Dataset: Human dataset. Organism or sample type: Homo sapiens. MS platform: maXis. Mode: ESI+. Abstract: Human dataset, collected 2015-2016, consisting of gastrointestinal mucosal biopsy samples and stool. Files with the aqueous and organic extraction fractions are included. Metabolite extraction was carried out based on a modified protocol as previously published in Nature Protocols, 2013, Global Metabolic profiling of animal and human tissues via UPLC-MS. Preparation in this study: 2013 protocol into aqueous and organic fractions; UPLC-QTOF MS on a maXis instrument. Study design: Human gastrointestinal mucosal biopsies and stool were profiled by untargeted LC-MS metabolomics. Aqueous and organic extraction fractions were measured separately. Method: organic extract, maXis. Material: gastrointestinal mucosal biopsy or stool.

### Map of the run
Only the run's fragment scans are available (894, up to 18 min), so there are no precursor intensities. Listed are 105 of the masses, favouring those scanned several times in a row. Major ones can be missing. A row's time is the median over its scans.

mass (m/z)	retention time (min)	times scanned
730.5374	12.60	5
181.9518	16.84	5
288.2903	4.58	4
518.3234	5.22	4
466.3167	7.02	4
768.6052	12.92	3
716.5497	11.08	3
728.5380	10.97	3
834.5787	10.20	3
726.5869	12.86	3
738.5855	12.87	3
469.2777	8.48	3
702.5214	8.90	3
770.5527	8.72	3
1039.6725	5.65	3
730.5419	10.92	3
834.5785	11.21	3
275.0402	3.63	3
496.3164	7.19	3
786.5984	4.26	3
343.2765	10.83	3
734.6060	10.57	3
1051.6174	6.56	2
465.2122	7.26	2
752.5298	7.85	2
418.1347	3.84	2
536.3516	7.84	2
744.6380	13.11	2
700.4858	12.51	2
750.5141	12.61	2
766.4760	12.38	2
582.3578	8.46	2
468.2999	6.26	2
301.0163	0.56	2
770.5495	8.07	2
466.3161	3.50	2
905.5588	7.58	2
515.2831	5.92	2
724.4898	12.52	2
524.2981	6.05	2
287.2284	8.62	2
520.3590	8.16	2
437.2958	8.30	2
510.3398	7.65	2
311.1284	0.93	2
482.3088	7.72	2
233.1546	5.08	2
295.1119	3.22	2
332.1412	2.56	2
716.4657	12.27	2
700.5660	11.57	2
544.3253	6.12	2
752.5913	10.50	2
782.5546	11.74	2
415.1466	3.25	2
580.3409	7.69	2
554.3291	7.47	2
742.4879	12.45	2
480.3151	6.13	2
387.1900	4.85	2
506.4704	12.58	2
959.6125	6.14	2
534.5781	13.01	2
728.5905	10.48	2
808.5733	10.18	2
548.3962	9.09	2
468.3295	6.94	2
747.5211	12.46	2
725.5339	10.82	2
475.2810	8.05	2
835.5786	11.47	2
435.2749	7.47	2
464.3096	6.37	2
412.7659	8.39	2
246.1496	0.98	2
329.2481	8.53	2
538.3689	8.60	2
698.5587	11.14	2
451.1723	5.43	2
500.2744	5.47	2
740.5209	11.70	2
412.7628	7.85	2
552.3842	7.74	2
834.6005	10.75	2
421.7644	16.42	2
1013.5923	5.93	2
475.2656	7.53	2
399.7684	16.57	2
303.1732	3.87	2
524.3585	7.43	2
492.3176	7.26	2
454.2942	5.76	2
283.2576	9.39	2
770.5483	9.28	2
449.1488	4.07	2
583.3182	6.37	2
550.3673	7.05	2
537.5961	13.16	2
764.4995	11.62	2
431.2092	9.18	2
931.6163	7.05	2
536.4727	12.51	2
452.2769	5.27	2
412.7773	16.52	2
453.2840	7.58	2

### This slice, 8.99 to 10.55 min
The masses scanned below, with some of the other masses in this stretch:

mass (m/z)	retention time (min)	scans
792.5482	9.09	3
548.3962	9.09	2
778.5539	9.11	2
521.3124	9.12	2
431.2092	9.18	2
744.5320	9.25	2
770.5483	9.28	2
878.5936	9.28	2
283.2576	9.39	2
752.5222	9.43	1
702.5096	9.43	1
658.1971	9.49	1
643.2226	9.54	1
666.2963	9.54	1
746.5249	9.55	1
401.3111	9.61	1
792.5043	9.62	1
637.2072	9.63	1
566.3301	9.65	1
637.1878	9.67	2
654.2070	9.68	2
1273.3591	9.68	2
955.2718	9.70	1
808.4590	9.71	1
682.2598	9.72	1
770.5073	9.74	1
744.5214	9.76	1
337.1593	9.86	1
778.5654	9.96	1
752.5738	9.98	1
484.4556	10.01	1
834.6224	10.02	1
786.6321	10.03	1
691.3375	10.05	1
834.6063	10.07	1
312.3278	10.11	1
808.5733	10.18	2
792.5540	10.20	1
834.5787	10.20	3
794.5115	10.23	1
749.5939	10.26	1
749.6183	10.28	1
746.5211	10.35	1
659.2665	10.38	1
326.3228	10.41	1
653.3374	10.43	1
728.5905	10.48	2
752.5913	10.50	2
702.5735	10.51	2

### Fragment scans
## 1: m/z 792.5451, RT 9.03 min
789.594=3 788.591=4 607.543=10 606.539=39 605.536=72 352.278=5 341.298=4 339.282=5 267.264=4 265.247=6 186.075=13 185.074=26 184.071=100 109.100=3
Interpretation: Ion formula probably C43H80NNaO8P+. Another ion of the same compound would help confirm this.

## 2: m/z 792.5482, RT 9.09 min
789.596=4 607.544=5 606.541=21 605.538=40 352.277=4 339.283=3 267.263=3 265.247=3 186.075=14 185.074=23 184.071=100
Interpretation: Ion formula probably C43H80NNaO8P+. Another ion of the same compound would help confirm this.

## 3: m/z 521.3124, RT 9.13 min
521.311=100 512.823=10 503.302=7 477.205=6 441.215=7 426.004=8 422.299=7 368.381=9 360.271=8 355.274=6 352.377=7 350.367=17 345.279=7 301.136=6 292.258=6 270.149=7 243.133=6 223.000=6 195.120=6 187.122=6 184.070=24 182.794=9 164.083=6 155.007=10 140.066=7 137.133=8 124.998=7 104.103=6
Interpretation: Losses from the precursor: H2O to 503.302, C6H8O6 to 345.279. Fragments with one fitting formula: 137.133 C10H17+.

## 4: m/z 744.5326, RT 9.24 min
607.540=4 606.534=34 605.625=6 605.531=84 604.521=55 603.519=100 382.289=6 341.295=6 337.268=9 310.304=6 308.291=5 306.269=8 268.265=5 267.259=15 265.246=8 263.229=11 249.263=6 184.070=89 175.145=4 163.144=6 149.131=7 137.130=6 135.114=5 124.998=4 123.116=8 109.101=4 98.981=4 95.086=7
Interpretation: Losses from the precursor: C2H8NO4P to 603.519. Fragments with one fitting formula: 163.144 C7H19N2O2+, 95.086 C7H11+.

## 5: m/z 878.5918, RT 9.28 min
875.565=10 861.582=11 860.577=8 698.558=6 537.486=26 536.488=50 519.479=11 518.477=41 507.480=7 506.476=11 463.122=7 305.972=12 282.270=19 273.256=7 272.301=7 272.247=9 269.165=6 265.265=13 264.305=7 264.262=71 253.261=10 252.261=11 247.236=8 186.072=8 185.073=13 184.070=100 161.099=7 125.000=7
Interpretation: Ion formula probably C47H86NNaO10P+. Another ion of the same compound would help confirm this.
Peaks: 536.488 C37H62NO+; 860.577 C47H84NNaO9P+

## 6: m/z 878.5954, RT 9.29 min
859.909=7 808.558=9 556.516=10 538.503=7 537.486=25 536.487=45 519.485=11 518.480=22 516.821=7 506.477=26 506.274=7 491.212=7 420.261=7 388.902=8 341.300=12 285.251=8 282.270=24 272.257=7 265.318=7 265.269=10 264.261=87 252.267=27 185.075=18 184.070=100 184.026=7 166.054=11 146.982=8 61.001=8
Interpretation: Ion formula probably C47H86NNaO10P+. Another ion of the same compound would help confirm this.
Peaks: 146.982 C2H5NaO4P+; 184.026 C7H6NO5+; 272.257 C16H34NO2+; 506.477 C36H60N+

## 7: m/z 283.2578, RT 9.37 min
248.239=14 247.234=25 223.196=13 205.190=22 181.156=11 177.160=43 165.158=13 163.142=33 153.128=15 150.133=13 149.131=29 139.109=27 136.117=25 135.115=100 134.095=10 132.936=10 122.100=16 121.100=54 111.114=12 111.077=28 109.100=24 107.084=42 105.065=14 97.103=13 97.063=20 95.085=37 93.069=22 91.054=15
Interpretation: Not annotated.

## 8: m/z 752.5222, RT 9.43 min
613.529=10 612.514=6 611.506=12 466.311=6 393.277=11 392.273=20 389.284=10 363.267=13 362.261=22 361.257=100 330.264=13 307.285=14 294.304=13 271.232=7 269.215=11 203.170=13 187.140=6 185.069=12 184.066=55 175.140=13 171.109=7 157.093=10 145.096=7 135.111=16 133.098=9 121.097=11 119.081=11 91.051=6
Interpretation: Losses from the precursor: C2H8NO4P to 611.506. Fragments with one fitting formula: 145.096 C6H13N2O2+.

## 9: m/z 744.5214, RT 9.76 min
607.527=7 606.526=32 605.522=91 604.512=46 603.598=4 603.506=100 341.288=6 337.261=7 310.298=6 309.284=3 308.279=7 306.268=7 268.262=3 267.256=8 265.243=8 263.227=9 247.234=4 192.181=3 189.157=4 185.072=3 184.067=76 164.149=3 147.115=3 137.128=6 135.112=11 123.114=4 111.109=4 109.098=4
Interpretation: Losses from the precursor: C2H8NO4P to 603.506. Fragments with one fitting formula: 135.112 C5H15N2O2+.

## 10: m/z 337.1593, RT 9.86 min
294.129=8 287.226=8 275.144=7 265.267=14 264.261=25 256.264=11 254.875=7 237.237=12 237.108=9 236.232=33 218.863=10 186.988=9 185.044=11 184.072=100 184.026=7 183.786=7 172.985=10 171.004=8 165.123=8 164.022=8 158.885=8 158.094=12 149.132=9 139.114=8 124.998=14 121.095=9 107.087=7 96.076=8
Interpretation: Fragments with one fitting formula: 139.114 C9H15O+, 107.087 C8H11+.

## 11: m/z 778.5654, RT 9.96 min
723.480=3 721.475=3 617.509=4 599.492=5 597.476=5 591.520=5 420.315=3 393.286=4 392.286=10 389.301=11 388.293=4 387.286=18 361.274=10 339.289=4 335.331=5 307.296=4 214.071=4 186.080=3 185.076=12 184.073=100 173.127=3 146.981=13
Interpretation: Tentatively the lipid PC 33:1;O2 (C41H80NO10P, [M+H]+). A better scan would help confirm this.
Peaks: 184.073 C5H15NO4P+; 335.331 C23H43O+; 361.274 C23H37O3+; 591.520 C34H71O7+; 617.509 C39H70O3P+

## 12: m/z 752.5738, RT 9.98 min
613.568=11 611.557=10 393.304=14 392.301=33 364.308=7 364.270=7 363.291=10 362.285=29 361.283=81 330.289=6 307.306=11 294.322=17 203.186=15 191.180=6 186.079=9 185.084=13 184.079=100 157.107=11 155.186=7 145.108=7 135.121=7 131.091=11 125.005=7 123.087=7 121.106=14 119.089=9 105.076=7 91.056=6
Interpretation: Losses from the precursor: C2H8NO4P to 611.557. Fragments with one fitting formula: 145.108 C5H13N4O+.

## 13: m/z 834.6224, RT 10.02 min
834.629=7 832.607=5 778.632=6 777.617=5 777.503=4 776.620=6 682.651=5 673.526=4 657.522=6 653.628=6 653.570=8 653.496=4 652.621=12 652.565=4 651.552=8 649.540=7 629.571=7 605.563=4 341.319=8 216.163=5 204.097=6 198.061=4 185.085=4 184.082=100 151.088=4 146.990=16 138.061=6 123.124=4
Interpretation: Ion formula probably C47H90KNO6P+. Another ion of the same compound would help confirm this.

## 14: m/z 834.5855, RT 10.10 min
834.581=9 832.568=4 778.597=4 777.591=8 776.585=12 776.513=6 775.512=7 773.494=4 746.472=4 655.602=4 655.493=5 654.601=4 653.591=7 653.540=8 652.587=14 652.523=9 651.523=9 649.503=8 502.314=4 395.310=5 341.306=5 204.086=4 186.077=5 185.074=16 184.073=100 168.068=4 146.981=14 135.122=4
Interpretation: Likely the lipid PC 36:2;O3 (C44H84NO11P, [M+H]+). A better scan would help confirm this.
Peaks: 184.073 C5H15NO4P+; 204.086 C8H14NO5+; 341.306 C21H41O3+; 502.314 C22H49NO9P+; 649.503 C39H69O7+; 775.512 C41H76O11P+; 776.513 C40H75NO11P+; 834.581 C44H85NO11P+ (precursor)

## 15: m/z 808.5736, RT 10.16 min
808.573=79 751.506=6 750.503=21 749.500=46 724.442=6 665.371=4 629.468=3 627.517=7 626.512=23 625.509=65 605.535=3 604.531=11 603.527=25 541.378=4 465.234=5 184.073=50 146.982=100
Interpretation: Ion formula probably C42H83NO11P+. A better scan would help confirm this.
Peaks: 184.073 C5H15NO4P+; 541.378 C30H53O8+; 749.500 C39H74O11P+; 808.573 C42H83NO11P+ (precursor)

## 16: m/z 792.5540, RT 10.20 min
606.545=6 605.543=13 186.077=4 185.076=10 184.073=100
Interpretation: Precursor ion composition C45H79NO8P+; no structure assigned.
Peaks: 184.073 C5H15NO4P+

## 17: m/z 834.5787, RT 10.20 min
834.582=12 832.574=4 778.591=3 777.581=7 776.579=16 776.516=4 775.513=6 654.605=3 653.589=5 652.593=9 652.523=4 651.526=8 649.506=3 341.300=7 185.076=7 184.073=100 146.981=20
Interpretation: Tentatively the lipid PC 36:2;O3 (C44H84NO11P, [M+H]+). A better scan would help confirm this.
Peaks: 184.073 C5H15NO4P+; 652.593 C40H78NO5+; 775.513 C41H76O11P+; 776.579 C42H83NO9P+; 834.582 C44H85NO11P+ (precursor)

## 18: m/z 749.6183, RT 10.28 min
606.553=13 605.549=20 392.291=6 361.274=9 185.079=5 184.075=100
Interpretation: Tentative formulas, best first: C41H86N2O7P+ 0.13.

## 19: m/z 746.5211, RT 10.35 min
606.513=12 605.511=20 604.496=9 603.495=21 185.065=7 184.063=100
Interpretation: Tentative formulas, best first: C43H72NO9+ 0.20.

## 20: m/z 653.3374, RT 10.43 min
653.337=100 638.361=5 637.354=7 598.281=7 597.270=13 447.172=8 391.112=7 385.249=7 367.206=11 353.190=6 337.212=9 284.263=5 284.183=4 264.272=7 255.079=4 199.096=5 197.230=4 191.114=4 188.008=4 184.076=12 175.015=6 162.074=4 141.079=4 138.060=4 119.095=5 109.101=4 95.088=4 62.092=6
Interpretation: Level 4: C36H41FN8O3 | [M+H]+.
Peaks: 109.101 C8H13+; 191.114 C6H15N4O3+; 597.270 C32H34FN8O3+; 653.337 C36H42FN8O3+ (precursor)

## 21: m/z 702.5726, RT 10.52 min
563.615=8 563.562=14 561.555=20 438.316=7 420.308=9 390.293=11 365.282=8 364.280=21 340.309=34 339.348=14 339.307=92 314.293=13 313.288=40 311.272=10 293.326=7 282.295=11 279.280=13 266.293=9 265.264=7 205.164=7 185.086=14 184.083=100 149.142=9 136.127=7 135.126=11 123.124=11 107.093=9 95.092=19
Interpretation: Losses from the precursor: C2H8NO4P to 561.555. Fragments with one fitting formula: 149.142 C5H17N4O+.

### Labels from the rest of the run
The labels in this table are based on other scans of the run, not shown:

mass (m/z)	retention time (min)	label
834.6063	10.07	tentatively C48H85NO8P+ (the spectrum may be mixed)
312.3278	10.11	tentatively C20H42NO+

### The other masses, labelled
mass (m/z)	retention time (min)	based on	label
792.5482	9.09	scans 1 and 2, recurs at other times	tentatively C43H80NNaO8P+ (perhaps background, or a peak's tail)
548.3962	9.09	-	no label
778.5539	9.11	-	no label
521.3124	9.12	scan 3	no label
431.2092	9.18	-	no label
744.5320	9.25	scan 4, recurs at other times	no label (perhaps background, or a peak's tail)
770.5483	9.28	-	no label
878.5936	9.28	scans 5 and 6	tentatively C47H86NNaO10P+
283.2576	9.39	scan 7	no label
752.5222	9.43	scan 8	no label
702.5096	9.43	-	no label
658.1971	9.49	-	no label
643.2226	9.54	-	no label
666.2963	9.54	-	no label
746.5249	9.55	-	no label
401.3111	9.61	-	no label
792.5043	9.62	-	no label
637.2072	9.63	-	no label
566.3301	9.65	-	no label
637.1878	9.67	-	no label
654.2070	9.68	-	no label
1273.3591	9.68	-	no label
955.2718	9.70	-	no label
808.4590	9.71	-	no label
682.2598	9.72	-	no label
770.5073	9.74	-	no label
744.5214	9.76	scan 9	no label
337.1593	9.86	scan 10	no label
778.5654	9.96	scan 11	tentatively PC 33:1;O2, C41H80NO10P [M+H]+
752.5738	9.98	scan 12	no label
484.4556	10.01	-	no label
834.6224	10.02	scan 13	tentatively C47H90KNO6P+
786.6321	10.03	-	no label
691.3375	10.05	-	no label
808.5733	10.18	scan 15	tentatively C42H83NO11P+
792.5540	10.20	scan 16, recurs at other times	C45H79NO8P+ (perhaps background, or a peak's tail)
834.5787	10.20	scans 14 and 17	likely PC 36:2;O3, C44H84NO11P [M+H]+
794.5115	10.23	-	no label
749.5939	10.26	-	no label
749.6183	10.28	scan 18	no label
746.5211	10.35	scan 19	no label
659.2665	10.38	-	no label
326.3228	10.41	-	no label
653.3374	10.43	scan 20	probably C36H41FN8O3 [M+H]+
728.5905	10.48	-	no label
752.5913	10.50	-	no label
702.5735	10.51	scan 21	no label